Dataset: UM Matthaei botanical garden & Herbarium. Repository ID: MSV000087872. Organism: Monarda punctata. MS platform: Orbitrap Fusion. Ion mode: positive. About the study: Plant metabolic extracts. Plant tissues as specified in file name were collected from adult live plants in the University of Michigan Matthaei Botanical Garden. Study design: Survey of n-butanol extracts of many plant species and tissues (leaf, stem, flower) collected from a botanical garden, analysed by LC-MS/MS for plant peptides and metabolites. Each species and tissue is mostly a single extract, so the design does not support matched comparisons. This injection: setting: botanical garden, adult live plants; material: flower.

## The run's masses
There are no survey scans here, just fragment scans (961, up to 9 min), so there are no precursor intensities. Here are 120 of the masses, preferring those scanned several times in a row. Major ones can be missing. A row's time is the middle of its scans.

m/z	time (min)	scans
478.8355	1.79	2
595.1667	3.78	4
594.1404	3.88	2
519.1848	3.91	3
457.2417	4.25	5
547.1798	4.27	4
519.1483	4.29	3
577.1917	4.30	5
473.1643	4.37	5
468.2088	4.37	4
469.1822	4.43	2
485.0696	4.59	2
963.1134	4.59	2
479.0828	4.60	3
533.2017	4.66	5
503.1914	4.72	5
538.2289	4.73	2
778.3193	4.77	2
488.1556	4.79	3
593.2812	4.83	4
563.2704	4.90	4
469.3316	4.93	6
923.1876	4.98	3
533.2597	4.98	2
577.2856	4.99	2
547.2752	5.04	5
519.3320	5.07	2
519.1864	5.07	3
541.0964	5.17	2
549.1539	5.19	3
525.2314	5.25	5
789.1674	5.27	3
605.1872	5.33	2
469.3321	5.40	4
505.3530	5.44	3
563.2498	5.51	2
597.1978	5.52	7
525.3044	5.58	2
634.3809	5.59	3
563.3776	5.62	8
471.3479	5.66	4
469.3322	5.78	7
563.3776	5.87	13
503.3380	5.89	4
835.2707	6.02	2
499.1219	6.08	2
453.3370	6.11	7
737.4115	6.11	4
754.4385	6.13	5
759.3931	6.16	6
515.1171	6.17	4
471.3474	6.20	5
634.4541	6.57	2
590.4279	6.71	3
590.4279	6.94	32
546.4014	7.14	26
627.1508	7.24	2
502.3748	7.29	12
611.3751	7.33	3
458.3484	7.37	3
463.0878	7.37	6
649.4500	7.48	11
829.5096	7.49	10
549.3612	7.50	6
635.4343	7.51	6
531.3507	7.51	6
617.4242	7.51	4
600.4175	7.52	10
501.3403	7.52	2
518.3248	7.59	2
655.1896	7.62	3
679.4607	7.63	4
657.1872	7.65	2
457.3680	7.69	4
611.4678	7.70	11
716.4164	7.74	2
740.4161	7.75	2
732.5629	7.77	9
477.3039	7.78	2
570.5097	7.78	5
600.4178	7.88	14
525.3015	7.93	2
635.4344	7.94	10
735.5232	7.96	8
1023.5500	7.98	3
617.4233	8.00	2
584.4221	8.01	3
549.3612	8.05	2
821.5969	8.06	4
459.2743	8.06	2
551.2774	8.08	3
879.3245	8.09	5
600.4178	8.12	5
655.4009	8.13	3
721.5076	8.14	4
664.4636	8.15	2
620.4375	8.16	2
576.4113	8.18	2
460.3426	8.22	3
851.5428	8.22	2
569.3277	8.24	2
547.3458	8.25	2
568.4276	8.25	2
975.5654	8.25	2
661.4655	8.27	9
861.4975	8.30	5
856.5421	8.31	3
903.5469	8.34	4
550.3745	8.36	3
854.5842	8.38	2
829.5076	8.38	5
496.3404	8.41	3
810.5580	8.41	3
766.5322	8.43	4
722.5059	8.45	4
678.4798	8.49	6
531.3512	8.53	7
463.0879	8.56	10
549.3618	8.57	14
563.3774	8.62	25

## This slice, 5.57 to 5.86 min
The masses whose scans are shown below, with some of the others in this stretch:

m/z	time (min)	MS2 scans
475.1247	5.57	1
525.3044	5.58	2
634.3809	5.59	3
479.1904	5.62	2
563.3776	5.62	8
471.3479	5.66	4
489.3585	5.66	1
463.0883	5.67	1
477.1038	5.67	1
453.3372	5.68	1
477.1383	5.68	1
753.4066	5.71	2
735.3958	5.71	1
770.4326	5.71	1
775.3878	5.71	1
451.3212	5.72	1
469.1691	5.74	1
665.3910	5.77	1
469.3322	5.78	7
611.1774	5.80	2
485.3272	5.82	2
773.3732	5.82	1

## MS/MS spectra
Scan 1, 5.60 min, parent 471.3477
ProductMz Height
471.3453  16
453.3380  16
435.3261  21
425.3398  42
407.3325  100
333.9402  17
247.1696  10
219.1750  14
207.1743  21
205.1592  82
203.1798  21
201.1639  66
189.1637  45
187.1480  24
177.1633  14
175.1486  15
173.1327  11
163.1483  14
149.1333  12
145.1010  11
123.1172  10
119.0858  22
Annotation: The ion is C30H47O4+. Confidence 1.00. Class: Prenol lipids.
Fragment ions:
  m/z 119.0858 C9H11+
  m/z 123.1172 C9H15+
  m/z 145.1010 C11H13+
  m/z 149.1333 C11H17+
  m/z 163.1483 C12H19+
  m/z 173.1327 C13H17+
  m/z 175.1486 C13H19+
  m/z 177.1633 C13H21+
  m/z 187.1480 C14H19+
  m/z 189.1637 C14H21+
  m/z 201.1639 C15H21+
  m/z 203.1798 C15H23+
  m/z 205.1592 C14H21O+
  m/z 207.1743 C14H23O+
  m/z 219.1750 C15H23O+
  m/z 247.1696 C16H23O2+
  m/z 407.3325 C29H43O+ loss of CH2O2 + H2O
  m/z 425.3398 C29H45O2+ loss of CH2O2
  m/z 435.3261 C30H43O2+ loss of 2 H2O
  m/z 453.3380 C30H45O3+ loss of H2O
  m/z 471.3453 C30H47O4+ precursor

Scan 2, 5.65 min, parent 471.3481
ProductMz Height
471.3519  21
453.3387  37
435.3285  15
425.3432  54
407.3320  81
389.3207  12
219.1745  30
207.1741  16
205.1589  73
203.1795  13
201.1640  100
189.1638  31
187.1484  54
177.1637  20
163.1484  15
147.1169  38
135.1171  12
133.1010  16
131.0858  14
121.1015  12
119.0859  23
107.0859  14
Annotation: The ion is C30H47O4+. Confidence 1.00.
Fragment ions:
  m/z 107.0859 C8H11+
  m/z 119.0859 C9H11+
  m/z 121.1015 C9H13+
  m/z 131.0858 C10H11+
  m/z 133.1010 C10H13+
  m/z 135.1171 C10H15+
  m/z 147.1169 C11H15+
  m/z 163.1484 C12H19+
  m/z 177.1637 C13H21+
  m/z 187.1484 C14H19+
  m/z 189.1638 C14H21+
  m/z 201.1640 C15H21+
  m/z 203.1795 C15H23+
  m/z 205.1589 C14H21O+
  m/z 207.1741 C14H23O+
  m/z 219.1745 C15H23O+
  m/z 389.3207 C29H41+
  m/z 407.3320 C29H43O+ loss of CH2O2 + H2O
  m/z 425.3432 C29H45O2+ loss of CH2O2
  m/z 435.3285 C30H43O2+ loss of 2 H2O
  m/z 453.3387 C30H45O3+ loss of H2O
  m/z 471.3519 C30H47O4+ precursor

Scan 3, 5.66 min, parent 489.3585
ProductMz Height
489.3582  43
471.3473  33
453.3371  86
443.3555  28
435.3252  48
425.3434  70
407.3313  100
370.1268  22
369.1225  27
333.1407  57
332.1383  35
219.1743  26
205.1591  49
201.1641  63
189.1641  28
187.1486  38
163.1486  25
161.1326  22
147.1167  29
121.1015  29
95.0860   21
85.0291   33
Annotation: The ion is C30H49O5+. Confidence 1.00. Class: Prenol lipids.
Fragment ions:
  m/z 85.0291 C4H5O2+
  m/z 95.0860 C7H11+
  m/z 121.1015 C9H13+
  m/z 147.1167 C11H15+
  m/z 161.1326 C12H17+
  m/z 163.1486 C12H19+
  m/z 187.1486 C14H19+
  m/z 189.1641 C14H21+
  m/z 201.1641 C15H21+
  m/z 205.1591 C14H21O+
  m/z 219.1743 C15H23O+
  m/z 407.3313 C29H43O+
  m/z 425.3434 C29H45O2+ loss of CH2O2 + H2O
  m/z 435.3252 C30H43O2+ loss of 3 H2O
  m/z 453.3371 C30H45O3+ loss of 2 H2O
  m/z 471.3473 C30H47O4+ loss of H2O
  m/z 489.3582 C30H49O5+ precursor

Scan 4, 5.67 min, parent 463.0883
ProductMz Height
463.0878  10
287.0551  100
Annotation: Ion formula probably C21H19O12+. Confidence 0.62. Class: Flavonoids.
Structure candidates, most likely first:
  0.08 Scutellarein-7-glucuronide, O=C(O)C1OC(Oc2cc3oc(-c4ccc(O)cc4)cc(=O)c3c(O)c2O)C(O)C(O)C1O as [M+H]+
  0.05 O=C(O)C1OC(Oc2cc3c(O)cc(O)cc3[o+]c2-c2ccc(O)c(O)c2)C(O)C(O)C1O as [M]+
  0.04 Luteolin 7-glucuronide, O=C(O)C1OC(Oc2cc(O)c3c(=O)cc(-c4ccc(O)c(O)c4)oc3c2)C(O)C(O)C1O as [M+H]+
  0.04 O=C(O)C1OC(Oc2c(-c3ccc(O)c(O)c3)oc3cccc(O)c3c2=O)C(O)C(O)C1O as [M+H]+
  0.79 other
Fragment ions:
  m/z 287.0551 C15H11O6+
  m/z 463.0878 C21H19O12+ precursor

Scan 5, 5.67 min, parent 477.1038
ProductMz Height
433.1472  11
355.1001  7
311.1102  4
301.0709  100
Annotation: Tentatively 6-O-Methylscutellarin, COc1c(OC2OC(C(=O)O)C(O)C(O)C2O)cc2oc(-c3ccc(O)cc3)cc(=O)c2c1O or a related isomer (C22H20O12, [M+H]+). A better scan would help confirm this. Confidence 0.51.
Structure candidates for C22H20O12 [M+H]+, most likely first:
  0.10 6-O-Methylscutellarin, COc1c(OC2OC(C(=O)O)C(O)C(O)C2O)cc2oc(-c3ccc(O)cc3)cc(=O)c2c1O
  0.05 COc1ccc(-c2cc(=O)c3c(O)cc(O)cc3o2)cc1OC1OC(C(=O)O)C(O)C(O)C1O
  0.04 Diosmetin 7-glucuronide, COc1ccc(-c2cc(=O)c3c(O)cc(OC4OC(C(=O)O)C(O)C(O)C4O)cc3o2)cc1O
  0.04 COc1ccc(-c2cc(=O)c3c(O)c(O)c(OC4OC(C(=O)O)C(O)C(O)C4O)cc3o2)cc1
  0.77 other
Fragment ions:
  m/z 301.0709 C16H13O6+

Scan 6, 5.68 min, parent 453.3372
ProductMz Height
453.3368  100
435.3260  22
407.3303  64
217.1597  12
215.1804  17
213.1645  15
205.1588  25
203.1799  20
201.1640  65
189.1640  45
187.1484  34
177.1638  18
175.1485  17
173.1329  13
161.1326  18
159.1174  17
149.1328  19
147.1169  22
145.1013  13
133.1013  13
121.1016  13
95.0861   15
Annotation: The ion is C30H45O3+. Confidence 1.00.
Fragment ions:
  m/z 95.0861 C7H11+
  m/z 121.1016 C9H13+
  m/z 133.1013 C10H13+
  m/z 145.1013 C11H13+
  m/z 147.1169 C11H15+
  m/z 149.1328 C11H17+
  m/z 159.1174 C12H15+
  m/z 161.1326 C12H17+
  m/z 173.1329 C13H17+
  m/z 175.1485 C13H19+
  m/z 177.1638 C13H21+
  m/z 187.1484 C14H19+
  m/z 189.1640 C14H21+
  m/z 201.1640 C15H21+
  m/z 203.1799 C15H23+
  m/z 205.1588 C14H21O+
  m/z 213.1645 C16H21+
  m/z 215.1804 C16H23+
  m/z 217.1597 C15H21O+
  m/z 407.3303 C29H43O+ loss of CH2O2
  m/z 435.3260 C30H43O2+ loss of H2O
  m/z 453.3368 C30H45O3+ precursor

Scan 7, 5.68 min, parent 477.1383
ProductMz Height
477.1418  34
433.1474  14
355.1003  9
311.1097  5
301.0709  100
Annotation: Likely formula C21H26O11 ([M+Na]+, ion C21H26NaO11+). Confidence 0.84.
Structure candidates for C21H26O11 [M+Na]+, most likely first:
  0.14 CC(=CCOC(=O)c1ccccc1)COC1OC(COC(=O)CC(=O)O)C(O)C(O)C1O (in silico)
  0.86 other
Fragment ions:
  m/z 301.0709 C16H13O6+
  m/z 311.1097 C13H20NaO7+
  m/z 355.1003 C14H20NaO9+
  m/z 433.1474 C20H26NaO9+ loss of CO2
  m/z 477.1418 C21H26NaO11+ precursor

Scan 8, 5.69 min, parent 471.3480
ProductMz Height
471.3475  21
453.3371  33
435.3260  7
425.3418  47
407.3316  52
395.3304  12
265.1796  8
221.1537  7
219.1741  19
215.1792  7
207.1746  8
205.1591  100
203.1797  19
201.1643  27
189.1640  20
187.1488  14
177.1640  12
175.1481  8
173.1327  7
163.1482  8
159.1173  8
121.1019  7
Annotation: The ion is C30H47O4+. Confidence 1.00. Class: Prenol lipids.
Fragment ions:
  m/z 121.1019 C9H13+
  m/z 159.1173 C12H15+
  m/z 163.1482 C12H19+
  m/z 173.1327 C13H17+
  m/z 175.1481 C13H19+
  m/z 177.1640 C13H21+
  m/z 187.1488 C14H19+
  m/z 189.1640 C14H21+
  m/z 201.1643 C15H21+
  m/z 203.1797 C15H23+
  m/z 205.1591 C14H21O+
  m/z 207.1746 C14H23O+
  m/z 215.1792 C16H23+
  m/z 219.1741 C15H23O+
  m/z 221.1537 C14H21O2+
  m/z 265.1796 C16H25O3+
  m/z 395.3304 C28H43O+ loss of C2H4O3
  m/z 407.3316 C29H43O+ loss of CH2O2 + H2O
  m/z 425.3418 C29H45O2+ loss of CH2O2
  m/z 435.3260 C30H43O2+ loss of 2 H2O
  m/z 453.3371 C30H45O3+ loss of H2O
  m/z 471.3475 C30H47O4+ precursor

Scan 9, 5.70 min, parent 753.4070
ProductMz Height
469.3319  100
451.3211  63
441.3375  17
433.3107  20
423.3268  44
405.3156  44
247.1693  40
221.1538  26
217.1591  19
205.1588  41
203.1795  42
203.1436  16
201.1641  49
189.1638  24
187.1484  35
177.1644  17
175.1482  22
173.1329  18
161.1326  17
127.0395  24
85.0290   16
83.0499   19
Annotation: Likely formula C39H60O14 ([M+H]+, ion C39H61O14+). Confidence 0.97.
Fragment ions:
  m/z 83.0499 C5H7O+
  m/z 85.0290 C4H5O2+
  m/z 127.0395 C6H7O3+
  m/z 161.1326 C12H17+
  m/z 173.1329 C13H17+
  m/z 175.1482 C13H19+
  m/z 177.1644 C13H21+
  m/z 187.1484 C14H19+
  m/z 189.1638 C14H21+
  m/z 201.1641 C15H21+
  m/z 203.1436 C14H19O+
  m/z 203.1795 C15H23+
  m/z 205.1588 C14H21O+
  m/z 217.1591 C15H21O+
  m/z 221.1538 C14H21O2+
  m/z 247.1693 C16H23O2+
  m/z 405.3156 C29H41O+
  m/z 423.3268 C29H43O2+
  m/z 433.3107 C30H41O2+
  m/z 441.3375 C29H45O3+
  m/z 451.3211 C30H43O3+
  m/z 469.3319 C30H45O4+

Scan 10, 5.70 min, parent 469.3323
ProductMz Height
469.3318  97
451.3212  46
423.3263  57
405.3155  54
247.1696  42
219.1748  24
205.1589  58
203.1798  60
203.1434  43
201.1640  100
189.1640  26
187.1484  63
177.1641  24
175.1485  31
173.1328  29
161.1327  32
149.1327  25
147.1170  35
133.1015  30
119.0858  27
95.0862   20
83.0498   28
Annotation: Level 3: related to the [M+H]+ ion of a known compound, C=C(C)C1CCC2(C(=O)O)CCC3(C)C(CCC4C5(C)CCC(=O)C(C)(C)C5C(O)CC43C)C12, with -H2 (-2.0157 Da). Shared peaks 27, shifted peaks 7. Formula C30H44O4, [M+H]+. The scaffold is a hypothesis.
Fragment ions:
  m/z 95.0862 C7H11+
  m/z 119.0858 C9H11+
  m/z 133.1015 C10H13+
  m/z 147.1170 C11H15+
  m/z 149.1327 C11H17+
  m/z 161.1327 C12H17+
  m/z 173.1328 C13H17+
  m/z 175.1485 C13H19+
  m/z 177.1641 C13H21+
  m/z 187.1484 C14H19+
  m/z 189.1640 C14H21+
  m/z 201.1640 C15H21+
  m/z 203.1434 C14H19O+
  m/z 203.1798 C15H23+
  m/z 205.1589 C14H21O+
  m/z 219.1748 C15H23O+
  m/z 405.3155 C29H41O+ loss of CH2O2 + H2O
  m/z 451.3212 C30H43O3+ loss of H2O
  m/z 469.3318 C30H45O4+ precursor

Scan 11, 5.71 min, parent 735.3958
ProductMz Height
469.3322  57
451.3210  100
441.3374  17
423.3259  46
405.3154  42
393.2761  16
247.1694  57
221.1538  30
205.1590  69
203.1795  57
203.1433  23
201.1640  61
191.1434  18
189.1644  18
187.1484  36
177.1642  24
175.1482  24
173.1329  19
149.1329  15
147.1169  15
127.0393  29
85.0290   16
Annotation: Appears at about the same time as scan 9, and together they fit one molecule, C39H60O14, as [M+H]+ there and [M+H-H2O]+ here. The ion is then C39H59O13+.
Fragment ions:
  m/z 85.0290 C4H5O2+
  m/z 127.0393 C6H7O3+
  m/z 147.1169 C11H15+
  m/z 149.1329 C11H17+
  m/z 173.1329 C13H17+
  m/z 175.1482 C13H19+
  m/z 177.1642 C13H21+
  m/z 187.1484 C14H19+
  m/z 189.1644 C14H21+
  m/z 191.1434 C13H19O+
  m/z 201.1640 C15H21+
  m/z 203.1433 C14H19O+
  m/z 203.1795 C15H23+
  m/z 205.1590 C14H21O+
  m/z 221.1538 C14H21O2+
  m/z 247.1694 C16H23O2+
  m/z 405.3154 C29H41O+
  m/z 423.3259 C29H43O2+
  m/z 441.3374 C29H45O3+
  m/z 451.3210 C30H43O3+
  m/z 469.3322 C30H45O4+

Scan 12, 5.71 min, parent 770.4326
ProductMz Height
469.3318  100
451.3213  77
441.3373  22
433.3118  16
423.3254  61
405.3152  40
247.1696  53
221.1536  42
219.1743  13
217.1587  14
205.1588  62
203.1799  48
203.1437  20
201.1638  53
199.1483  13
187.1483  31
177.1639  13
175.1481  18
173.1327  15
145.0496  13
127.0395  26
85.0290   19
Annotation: Appears at about the same time as scan 9, and the two masses fit one molecule, C39H60O14, as [M+H]+ there and [M+NH4]+ here. The ion is then C39H64NO14+.
Fragment ions:
  m/z 85.0290 C4H5O2+
  m/z 127.0395 C6H7O3+
  m/z 145.0496 C6H9O4+
  m/z 173.1327 C13H17+
  m/z 175.1481 C13H19+
  m/z 177.1639 C13H21+
  m/z 187.1483 C14H19+
  m/z 199.1483 C15H19+
  m/z 201.1638 C15H21+
  m/z 203.1437 C14H19O+
  m/z 203.1799 C15H23+
  m/z 205.1588 C14H21O+
  m/z 217.1587 C15H21O+
  m/z 219.1743 C15H23O+
  m/z 221.1536 C14H21O2+
  m/z 247.1696 C16H23O2+
  m/z 405.3152 C29H41O+
  m/z 423.3254 C29H43O2+
  m/z 441.3373 C29H45O3+
  m/z 451.3213 C30H43O3+
  m/z 469.3318 C30H45O4+

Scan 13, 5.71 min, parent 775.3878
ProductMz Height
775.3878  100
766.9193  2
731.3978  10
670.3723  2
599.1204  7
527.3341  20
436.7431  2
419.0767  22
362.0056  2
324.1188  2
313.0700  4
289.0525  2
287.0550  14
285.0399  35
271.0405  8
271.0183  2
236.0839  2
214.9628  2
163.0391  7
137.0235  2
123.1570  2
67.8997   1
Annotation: Appears at about the same time as scan 9, and together they fit one molecule, C39H60O14, as [M+H]+ there and [M+Na]+ here. So this ion is probably C39H60NaO14+.
Fragment ions:
  m/z 137.0235 C7H5O3+
  m/z 163.0391 C9H7O3+
  m/z 285.0399 C15H9O6+
  m/z 287.0550 C15H11O6+
  m/z 289.0525 C9H14NaO9+
  m/z 419.0767 C23H15O8+
  m/z 527.3341 C30H48NaO6+
  m/z 731.3978 C38H60NaO12+ loss of CO2
  m/z 775.3878 C39H60NaO14+ precursor

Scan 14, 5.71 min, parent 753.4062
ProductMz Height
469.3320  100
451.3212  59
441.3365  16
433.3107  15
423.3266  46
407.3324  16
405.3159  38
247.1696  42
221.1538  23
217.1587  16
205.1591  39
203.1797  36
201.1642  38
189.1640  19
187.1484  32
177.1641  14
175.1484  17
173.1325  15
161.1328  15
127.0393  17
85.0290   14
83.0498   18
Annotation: Likely formula C39H60O14 ([M+H]+, ion C39H61O14+). Confidence 0.97.
Fragment ions:
  m/z 83.0498 C5H7O+
  m/z 85.0290 C4H5O2+
  m/z 127.0393 C6H7O3+
  m/z 161.1328 C12H17+
  m/z 173.1325 C13H17+
  m/z 175.1484 C13H19+
  m/z 177.1641 C13H21+
  m/z 187.1484 C14H19+
  m/z 189.1640 C14H21+
  m/z 201.1642 C15H21+
  m/z 203.1797 C15H23+
  m/z 205.1591 C14H21O+
  m/z 217.1587 C15H21O+
  m/z 221.1538 C14H21O2+
  m/z 247.1696 C16H23O2+
  m/z 405.3159 C29H41O+
  m/z 407.3324 C29H43O+
  m/z 423.3266 C29H43O2+
  m/z 433.3107 C30H41O2+
  m/z 441.3365 C29H45O3+
  m/z 451.3212 C30H43O3+
  m/z 469.3320 C30H45O4+

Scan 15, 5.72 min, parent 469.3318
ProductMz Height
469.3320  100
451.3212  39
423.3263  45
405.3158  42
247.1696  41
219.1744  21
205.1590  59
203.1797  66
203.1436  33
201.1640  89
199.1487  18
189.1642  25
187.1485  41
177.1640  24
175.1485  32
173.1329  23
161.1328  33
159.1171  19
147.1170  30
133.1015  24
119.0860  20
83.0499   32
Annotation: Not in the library, but it fragments like a known compound (C=C(C)C1CCC2(C(=O)O)CCC3(C)C(CCC4C5(C)CCC(=O)C(C)(C)C5C(O)CC43C)C12) offset by -2.0157 = -H2. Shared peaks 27, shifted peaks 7. Ion C30H45O4+, neutral C30H44O4. The formula is firmer than the structure.
Fragment ions:
  m/z 119.0860 C9H11+
  m/z 133.1015 C10H13+
  m/z 147.1170 C11H15+
  m/z 159.1171 C12H15+
  m/z 161.1328 C12H17+
  m/z 173.1329 C13H17+
  m/z 175.1485 C13H19+
  m/z 177.1640 C13H21+
  m/z 187.1485 C14H19+
  m/z 189.1642 C14H21+
  m/z 199.1487 C15H19+
  m/z 201.1640 C15H21+
  m/z 203.1436 C14H19O+
  m/z 203.1797 C15H23+
  m/z 205.1590 C14H21O+
  m/z 219.1744 C15H23O+
  m/z 405.3158 C29H41O+ loss of CH2O2 + H2O
  m/z 451.3212 C30H43O3+ loss of H2O
  m/z 469.3320 C30H45O4+ precursor

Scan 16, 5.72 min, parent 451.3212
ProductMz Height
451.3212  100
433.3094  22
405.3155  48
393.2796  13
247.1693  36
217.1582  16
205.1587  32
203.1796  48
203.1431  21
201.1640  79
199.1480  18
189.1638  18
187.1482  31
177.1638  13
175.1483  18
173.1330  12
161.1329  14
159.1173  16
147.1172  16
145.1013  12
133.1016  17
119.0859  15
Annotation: Appears at about the same time as scan 10, and together they fit one molecule, C30H44O4, as [M+H]+ there and [M+H-H2O]+ here. From this scan alone: Level 3: C30H42O3 | [M+H]+ | Dysolenticin B or isomer | CC(C)=CC1C=C(C2CCC3(C)C4=CCC5C(C)(C)C(=O)CCC5(C)C4CCC23C)C(=O)O1.
Fragment ions:
  m/z 119.0859 C9H11+
  m/z 133.1016 C10H13+
  m/z 145.1013 C11H13+
  m/z 147.1172 C11H15+
  m/z 159.1173 C12H15+
  m/z 161.1329 C12H17+
  m/z 173.1330 C13H17+
  m/z 175.1483 C13H19+
  m/z 177.1638 C13H21+
  m/z 187.1482 C14H19+
  m/z 189.1638 C14H21+
  m/z 199.1480 C15H19+
  m/z 201.1640 C15H21+
  m/z 203.1796 C15H23+
  m/z 217.1582 C15H21O+
  m/z 405.3155 C29H41O+ loss of CH2O2
  m/z 433.3094 C30H41O2+ loss of H2O
  m/z 451.3212 C30H43O3+ precursor

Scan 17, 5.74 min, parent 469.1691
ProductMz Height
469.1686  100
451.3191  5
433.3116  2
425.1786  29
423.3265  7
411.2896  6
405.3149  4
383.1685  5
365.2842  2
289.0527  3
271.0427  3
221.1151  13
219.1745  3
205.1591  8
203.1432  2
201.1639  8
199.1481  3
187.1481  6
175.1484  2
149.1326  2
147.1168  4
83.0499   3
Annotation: Likely formula C20H30O11 ([M+Na]+, ion C20H30NaO11+). A better scan would help confirm this. Confidence 0.79.
Fragment ions:
  m/z 83.0499 C5H7O+
  m/z 147.1168 C11H15+
  m/z 149.1326 C11H17+
  m/z 175.1484 C13H19+
  m/z 187.1481 C14H19+
  m/z 199.1481 C15H19+
  m/z 201.1639 C15H21+
  m/z 203.1432 C14H19O+
  m/z 205.1591 C14H21O+
  m/z 219.1745 C15H23O+
  m/z 221.1151 C11H18NaO3+
  m/z 271.0427 C9H12NaO8+
  m/z 289.0527 C9H14NaO9+
  m/z 383.1685 C17H28NaO8+ loss of C3H2O3
  m/z 425.1786 C19H30NaO9+ loss of CO2
  m/z 469.1686 C20H30NaO11+ precursor

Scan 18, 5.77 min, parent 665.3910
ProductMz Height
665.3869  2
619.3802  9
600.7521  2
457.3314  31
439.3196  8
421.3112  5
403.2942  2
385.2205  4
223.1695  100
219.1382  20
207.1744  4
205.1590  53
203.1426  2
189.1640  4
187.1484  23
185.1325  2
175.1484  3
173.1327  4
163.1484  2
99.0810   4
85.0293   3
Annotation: Likely formula C36H56O11 ([M+H]+, ion C36H57O11+). Confidence 0.95.
Fragment ions:
  m/z 173.1327 C13H17+
  m/z 187.1484 C14H19+
  m/z 205.1590 C14H21O+
  m/z 219.1382 C14H19O2+
  m/z 223.1695 C14H23O2+
  m/z 421.3112 C29H41O2+
  m/z 439.3196 C29H43O3+
  m/z 457.3314 C29H45O4+
  m/z 665.3869 C36H57O11+ precursor

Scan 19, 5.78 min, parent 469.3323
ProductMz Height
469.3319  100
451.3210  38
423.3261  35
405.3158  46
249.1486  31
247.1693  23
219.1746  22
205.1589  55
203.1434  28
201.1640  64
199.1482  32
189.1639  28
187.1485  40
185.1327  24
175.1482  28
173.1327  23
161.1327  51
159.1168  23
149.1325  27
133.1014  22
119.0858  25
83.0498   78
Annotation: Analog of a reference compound (C=C(C)C1CCC2(C(=O)O)CCC3(C)C(CCC4C5(C)CCC(=O)C(C)(C)C5C(O)CC43C)C12); mass difference -2.0157, -H2. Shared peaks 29, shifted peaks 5. Ion C30H45O4+, neutral C30H44O4. The link is tentative.
Fragment ions:
  m/z 119.0858 C9H11+
  m/z 133.1014 C10H13+
  m/z 149.1325 C11H17+
  m/z 159.1168 C12H15+
  m/z 161.1327 C12H17+
  m/z 173.1327 C13H17+
  m/z 175.1482 C13H19+
  m/z 185.1327 C14H17+
  m/z 187.1485 C14H19+
  m/z 189.1639 C14H21+
  m/z 199.1482 C15H19+
  m/z 201.1640 C15H21+
  m/z 203.1434 C14H19O+
  m/z 205.1589 C14H21O+
  m/z 219.1746 C15H23O+
  m/z 405.3158 C29H41O+ loss of CH2O2 + H2O
  m/z 451.3210 C30H43O3+ loss of H2O
  m/z 469.3319 C30H45O4+ precursor

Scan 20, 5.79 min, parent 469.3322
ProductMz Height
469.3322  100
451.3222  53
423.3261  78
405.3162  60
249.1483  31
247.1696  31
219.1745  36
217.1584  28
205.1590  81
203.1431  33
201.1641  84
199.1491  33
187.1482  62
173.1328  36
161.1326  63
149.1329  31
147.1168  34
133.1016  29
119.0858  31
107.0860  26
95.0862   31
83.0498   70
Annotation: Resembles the [M+H]+ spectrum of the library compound (C=C(C)C1CCC2(C(=O)O)CCC3(C)C(CCC4C5(C)CCC(=O)C(C)(C)C5C(O)CC43C)C12, m/z 471.3469); the precursor differs by -H2. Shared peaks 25, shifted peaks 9. That gives C30H44O4 ([M+H]+). The link is tentative.
Fragment ions:
  m/z 95.0862 C7H11+
  m/z 107.0860 C8H11+
  m/z 119.0858 C9H11+
  m/z 133.1016 C10H13+
  m/z 147.1168 C11H15+
  m/z 149.1329 C11H17+
  m/z 161.1326 C12H17+
  m/z 173.1328 C13H17+
  m/z 187.1482 C14H19+
  m/z 199.1491 C15H19+
  m/z 201.1641 C15H21+
  m/z 203.1431 C14H19O+
  m/z 205.1590 C14H21O+
  m/z 217.1584 C15H21O+
  m/z 219.1745 C15H23O+
  m/z 405.3162 C29H41O+ loss of CH2O2 + H2O
  m/z 451.3222 C30H43O3+ loss of H2O
  m/z 469.3322 C30H45O4+ precursor

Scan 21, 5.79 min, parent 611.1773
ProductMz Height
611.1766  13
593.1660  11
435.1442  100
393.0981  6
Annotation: Losses from the precursor: H2O to 593.1660, C6H8O6 to 435.1442. Ranked ion formulas (unconfirmed): C32H27N4O9+, score 0.22. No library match.

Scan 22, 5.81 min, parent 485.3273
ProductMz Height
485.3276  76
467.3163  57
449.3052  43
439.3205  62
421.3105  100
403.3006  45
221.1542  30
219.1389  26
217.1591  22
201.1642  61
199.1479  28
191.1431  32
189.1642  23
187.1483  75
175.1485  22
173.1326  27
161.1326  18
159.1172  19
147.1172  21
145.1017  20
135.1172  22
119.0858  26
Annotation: The ion is C30H45O5+. Confidence 1.00. Class: Prenol lipids.
Fragment ions:
  m/z 119.0858 C9H11+
  m/z 135.1172 C10H15+
  m/z 145.1017 C11H13+
  m/z 147.1172 C11H15+
  m/z 159.1172 C12H15+
  m/z 161.1326 C12H17+
  m/z 173.1326 C13H17+
  m/z 175.1485 C13H19+
  m/z 187.1483 C14H19+
  m/z 189.1642 C14H21+
  m/z 191.1431 C13H19O+
  m/z 199.1479 C15H19+
  m/z 201.1642 C15H21+
  m/z 217.1591 C15H21O+
  m/z 219.1389 C14H19O2+
  m/z 221.1542 C14H21O2+
  m/z 403.3006 C29H39O+
  m/z 421.3105 C29H41O2+ loss of CH2O2 + H2O
  m/z 439.3205 C29H43O3+ loss of CH2O2
  m/z 449.3052 C30H41O3+ loss of 2 H2O
  m/z 467.3163 C30H43O4+ loss of H2O
  m/z 485.3276 C30H45O5+ precursor

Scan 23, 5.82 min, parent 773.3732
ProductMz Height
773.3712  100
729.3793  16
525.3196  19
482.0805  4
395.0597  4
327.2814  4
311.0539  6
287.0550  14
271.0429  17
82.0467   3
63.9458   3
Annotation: Likely formula C39H58O14 ([M+Na]+, ion C39H58NaO14+). Confidence 0.90.
Fragment ions:
  m/z 271.0429 C9H12NaO8+
  m/z 287.0550 C15H11O6+
  m/z 729.3793 C38H58NaO12+ loss of CO2
  m/z 773.3712 C39H58NaO14+ precursor

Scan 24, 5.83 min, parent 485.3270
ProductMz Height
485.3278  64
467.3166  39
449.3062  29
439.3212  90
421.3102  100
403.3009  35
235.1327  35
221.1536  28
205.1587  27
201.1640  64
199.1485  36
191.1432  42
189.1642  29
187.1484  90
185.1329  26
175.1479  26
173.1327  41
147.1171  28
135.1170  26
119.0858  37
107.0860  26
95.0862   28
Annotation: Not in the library, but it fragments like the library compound (C=C(C)C1CCC2(C(=O)O)CCC3(C)C(CCC4C5(C)CCC(=O)C(C)(C)C5C(O)CC43C)C12) offset by +13.9793 = +O -H2. 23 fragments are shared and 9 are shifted. Likely C30H44O5, observed as [M+H]+. The link is tentative.
Fragment ions:
  m/z 95.0862 C7H11+
  m/z 107.0860 C8H11+
  m/z 119.0858 C9H11+
  m/z 135.1170 C10H15+
  m/z 147.1171 C11H15+
  m/z 173.1327 C13H17+
  m/z 175.1479 C13H19+
  m/z 185.1329 C14H17+
  m/z 187.1484 C14H19+
  m/z 189.1642 C14H21+
  m/z 191.1432 C13H19O+
  m/z 199.1485 C15H19+
  m/z 201.1640 C15H21+
  m/z 205.1587 C14H21O+
  m/z 403.3009 C29H39O+
  m/z 421.3102 C29H41O2+ loss of CH2O2 + H2O
  m/z 449.3062 C30H41O3+ loss of 2 H2O
  m/z 467.3166 C30H43O4+ loss of H2O
  m/z 485.3278 C30H45O5+ precursor

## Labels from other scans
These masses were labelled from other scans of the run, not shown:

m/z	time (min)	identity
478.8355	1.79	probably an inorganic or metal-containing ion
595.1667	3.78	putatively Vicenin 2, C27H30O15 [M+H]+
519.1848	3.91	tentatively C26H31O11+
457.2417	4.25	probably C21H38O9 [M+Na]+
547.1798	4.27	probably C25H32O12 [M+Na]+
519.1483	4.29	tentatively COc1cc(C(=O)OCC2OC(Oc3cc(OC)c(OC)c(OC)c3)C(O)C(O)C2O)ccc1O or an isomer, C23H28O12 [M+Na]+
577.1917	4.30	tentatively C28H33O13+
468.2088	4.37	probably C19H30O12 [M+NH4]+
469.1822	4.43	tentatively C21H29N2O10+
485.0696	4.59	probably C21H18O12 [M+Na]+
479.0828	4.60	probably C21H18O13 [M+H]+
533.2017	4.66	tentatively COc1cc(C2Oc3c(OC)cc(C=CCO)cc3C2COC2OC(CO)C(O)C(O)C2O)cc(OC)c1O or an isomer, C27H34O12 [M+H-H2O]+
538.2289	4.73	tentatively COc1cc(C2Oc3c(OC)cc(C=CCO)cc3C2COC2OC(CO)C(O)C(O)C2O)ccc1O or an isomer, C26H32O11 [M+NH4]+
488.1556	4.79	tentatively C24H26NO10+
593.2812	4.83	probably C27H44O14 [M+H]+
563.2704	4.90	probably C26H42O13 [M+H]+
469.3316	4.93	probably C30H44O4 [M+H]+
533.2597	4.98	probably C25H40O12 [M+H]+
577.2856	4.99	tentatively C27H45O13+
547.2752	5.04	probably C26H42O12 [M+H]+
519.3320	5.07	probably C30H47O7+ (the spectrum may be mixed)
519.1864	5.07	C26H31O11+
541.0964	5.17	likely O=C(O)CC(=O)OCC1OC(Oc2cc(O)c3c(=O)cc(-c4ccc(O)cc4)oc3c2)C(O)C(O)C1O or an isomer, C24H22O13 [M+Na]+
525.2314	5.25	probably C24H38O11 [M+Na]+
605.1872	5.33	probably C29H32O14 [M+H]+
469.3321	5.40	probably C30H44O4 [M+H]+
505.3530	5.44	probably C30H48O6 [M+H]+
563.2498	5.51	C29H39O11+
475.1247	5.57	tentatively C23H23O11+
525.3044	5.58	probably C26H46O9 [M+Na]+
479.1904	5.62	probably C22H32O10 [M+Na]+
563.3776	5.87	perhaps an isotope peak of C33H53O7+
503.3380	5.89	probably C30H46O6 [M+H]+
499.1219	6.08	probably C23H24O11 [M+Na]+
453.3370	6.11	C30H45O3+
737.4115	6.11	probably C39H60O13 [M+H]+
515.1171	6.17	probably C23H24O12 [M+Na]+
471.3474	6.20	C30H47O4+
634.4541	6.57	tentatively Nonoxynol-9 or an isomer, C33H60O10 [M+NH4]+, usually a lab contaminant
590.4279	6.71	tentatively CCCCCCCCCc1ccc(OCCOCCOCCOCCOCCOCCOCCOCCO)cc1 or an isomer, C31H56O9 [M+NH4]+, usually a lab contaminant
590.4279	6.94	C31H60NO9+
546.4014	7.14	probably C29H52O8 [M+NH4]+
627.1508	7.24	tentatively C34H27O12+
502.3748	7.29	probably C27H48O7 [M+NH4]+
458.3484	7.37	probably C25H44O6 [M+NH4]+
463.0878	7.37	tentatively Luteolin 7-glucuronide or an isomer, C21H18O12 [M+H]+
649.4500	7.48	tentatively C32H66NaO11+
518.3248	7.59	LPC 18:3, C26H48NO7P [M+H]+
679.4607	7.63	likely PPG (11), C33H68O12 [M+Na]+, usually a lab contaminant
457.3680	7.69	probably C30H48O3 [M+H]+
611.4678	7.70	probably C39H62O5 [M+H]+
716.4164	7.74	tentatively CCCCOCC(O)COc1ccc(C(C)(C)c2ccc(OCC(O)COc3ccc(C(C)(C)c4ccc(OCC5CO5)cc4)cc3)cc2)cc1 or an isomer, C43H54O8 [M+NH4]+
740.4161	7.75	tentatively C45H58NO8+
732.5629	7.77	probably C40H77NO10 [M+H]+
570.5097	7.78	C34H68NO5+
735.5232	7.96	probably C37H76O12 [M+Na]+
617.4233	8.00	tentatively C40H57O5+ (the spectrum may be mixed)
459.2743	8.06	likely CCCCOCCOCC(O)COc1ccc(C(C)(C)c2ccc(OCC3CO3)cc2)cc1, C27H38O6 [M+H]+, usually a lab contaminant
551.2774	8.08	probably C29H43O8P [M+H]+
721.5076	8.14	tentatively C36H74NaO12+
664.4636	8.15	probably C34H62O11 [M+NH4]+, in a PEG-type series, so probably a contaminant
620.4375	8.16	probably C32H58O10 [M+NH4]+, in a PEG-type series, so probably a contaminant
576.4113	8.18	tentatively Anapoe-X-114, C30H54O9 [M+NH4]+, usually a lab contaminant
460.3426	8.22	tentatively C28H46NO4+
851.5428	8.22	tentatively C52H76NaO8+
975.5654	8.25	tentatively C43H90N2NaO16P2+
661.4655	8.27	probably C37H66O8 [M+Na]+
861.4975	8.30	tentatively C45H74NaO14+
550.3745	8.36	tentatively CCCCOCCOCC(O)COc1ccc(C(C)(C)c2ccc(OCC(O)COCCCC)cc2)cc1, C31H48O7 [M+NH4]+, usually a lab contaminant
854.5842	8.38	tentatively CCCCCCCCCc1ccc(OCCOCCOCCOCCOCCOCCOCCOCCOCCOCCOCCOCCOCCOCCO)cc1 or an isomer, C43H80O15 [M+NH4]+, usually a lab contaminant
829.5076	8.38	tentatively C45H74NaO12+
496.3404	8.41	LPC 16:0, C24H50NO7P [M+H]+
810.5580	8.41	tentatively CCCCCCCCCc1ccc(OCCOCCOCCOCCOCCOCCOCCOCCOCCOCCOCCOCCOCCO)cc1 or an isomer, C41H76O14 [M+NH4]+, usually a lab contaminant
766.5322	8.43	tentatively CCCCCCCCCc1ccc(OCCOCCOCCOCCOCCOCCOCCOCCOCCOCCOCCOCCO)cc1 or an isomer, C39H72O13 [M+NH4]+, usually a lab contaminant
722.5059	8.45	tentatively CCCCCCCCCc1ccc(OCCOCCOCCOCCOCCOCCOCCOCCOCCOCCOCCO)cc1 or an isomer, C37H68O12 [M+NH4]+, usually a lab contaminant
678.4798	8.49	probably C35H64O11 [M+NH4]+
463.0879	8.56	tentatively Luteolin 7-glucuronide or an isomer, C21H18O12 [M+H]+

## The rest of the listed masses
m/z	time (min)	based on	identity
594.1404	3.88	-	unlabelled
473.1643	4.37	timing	probably [M+Na]+ of the molecule that gives 468.2088 (C19H30O12)
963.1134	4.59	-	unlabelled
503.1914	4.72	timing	probably [M+H-H2O]+ of the molecule that gives 538.2289 (C26H32O11)
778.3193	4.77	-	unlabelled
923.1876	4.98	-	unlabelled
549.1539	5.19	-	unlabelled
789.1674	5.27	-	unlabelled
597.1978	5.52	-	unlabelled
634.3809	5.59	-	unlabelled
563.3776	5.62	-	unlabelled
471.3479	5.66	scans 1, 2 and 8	C30H47O4+
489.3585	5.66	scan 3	C30H49O5+
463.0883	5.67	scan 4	tentatively C21H19O12+
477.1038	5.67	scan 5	tentatively 6-O-Methylscutellarin or an isomer, C22H20O12 [M+H]+
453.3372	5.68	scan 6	C30H45O3+
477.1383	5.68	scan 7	probably C21H26O11 [M+Na]+
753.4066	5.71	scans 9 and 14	probably C39H60O14 [M+H]+
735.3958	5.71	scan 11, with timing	probably [M+H-H2O]+ of the molecule that gives 753.4066 (C39H60O14)
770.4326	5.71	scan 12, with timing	probably [M+NH4]+ of the molecule that gives 753.4066 (C39H60O14)
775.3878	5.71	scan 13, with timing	probably [M+Na]+ of the molecule that gives 753.4066 (C39H60O14)
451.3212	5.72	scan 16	tentatively Dysolenticin B or an isomer, C30H42O3 [M+H]+
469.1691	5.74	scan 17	probably C20H30O11 [M+Na]+
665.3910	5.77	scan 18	probably C36H56O11 [M+H]+
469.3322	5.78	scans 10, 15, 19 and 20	probably C30H44O4 [M+H]+
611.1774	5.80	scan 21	unlabelled
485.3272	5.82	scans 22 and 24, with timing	probably [M+H-H2O]+ of the molecule that gives 503.3380 (C30H46O6)
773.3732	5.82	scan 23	probably C39H58O14 [M+Na]+
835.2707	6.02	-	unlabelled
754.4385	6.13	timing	probably [M+NH4]+ of the molecule that gives 737.4115 (C39H60O13)
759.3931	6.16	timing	probably [M+Na]+ of the molecule that gives 737.4115 (C39H60O13)
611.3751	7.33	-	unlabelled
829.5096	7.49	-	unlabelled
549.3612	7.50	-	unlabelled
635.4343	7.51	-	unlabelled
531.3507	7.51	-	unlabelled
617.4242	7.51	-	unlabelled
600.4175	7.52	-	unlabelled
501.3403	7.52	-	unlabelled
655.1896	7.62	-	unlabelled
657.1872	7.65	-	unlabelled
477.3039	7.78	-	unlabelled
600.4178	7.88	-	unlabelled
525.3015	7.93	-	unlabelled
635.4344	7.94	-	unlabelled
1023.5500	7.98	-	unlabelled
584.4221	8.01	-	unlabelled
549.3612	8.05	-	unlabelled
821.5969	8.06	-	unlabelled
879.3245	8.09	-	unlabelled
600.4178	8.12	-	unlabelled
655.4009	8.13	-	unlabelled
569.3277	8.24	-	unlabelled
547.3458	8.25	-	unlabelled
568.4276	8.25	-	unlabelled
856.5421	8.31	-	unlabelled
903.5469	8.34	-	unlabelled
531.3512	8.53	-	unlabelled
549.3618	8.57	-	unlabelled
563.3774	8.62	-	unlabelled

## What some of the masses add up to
- At 4.37 min, 2 masses probably come from one molecule, C19H30O12: 468.2088 [M+NH4]+ and 473.1643 [M+Na]+.
- At 4.73 min, 2 masses probably come from one molecule, tentatively COc1cc(C2Oc3c(OC)cc(C=CCO)cc3C2COC2OC(CO)C(O)C(O)C2O)ccc1O or an isomer (C26H32O11): 538.2289 [M+NH4]+ and 503.1914 [M+H-H2O]+.
- At 5.71 min, 4 masses probably come from one molecule, C39H60O14: 753.4066 [M+H]+, 775.3878 [M+Na]+, 770.4326 [M+NH4]+ and 735.3958 [M+H-H2O]+.
- At 5.89 min, 2 masses probably come from one molecule, C30H46O6: 503.3380 [M+H]+ and 485.3272 [M+H-H2O]+.
- At 6.11 min, 3 masses probably come from one molecule, C39H60O13: 737.4115 [M+H]+, 759.3931 [M+Na]+ and 754.4385 [M+NH4]+.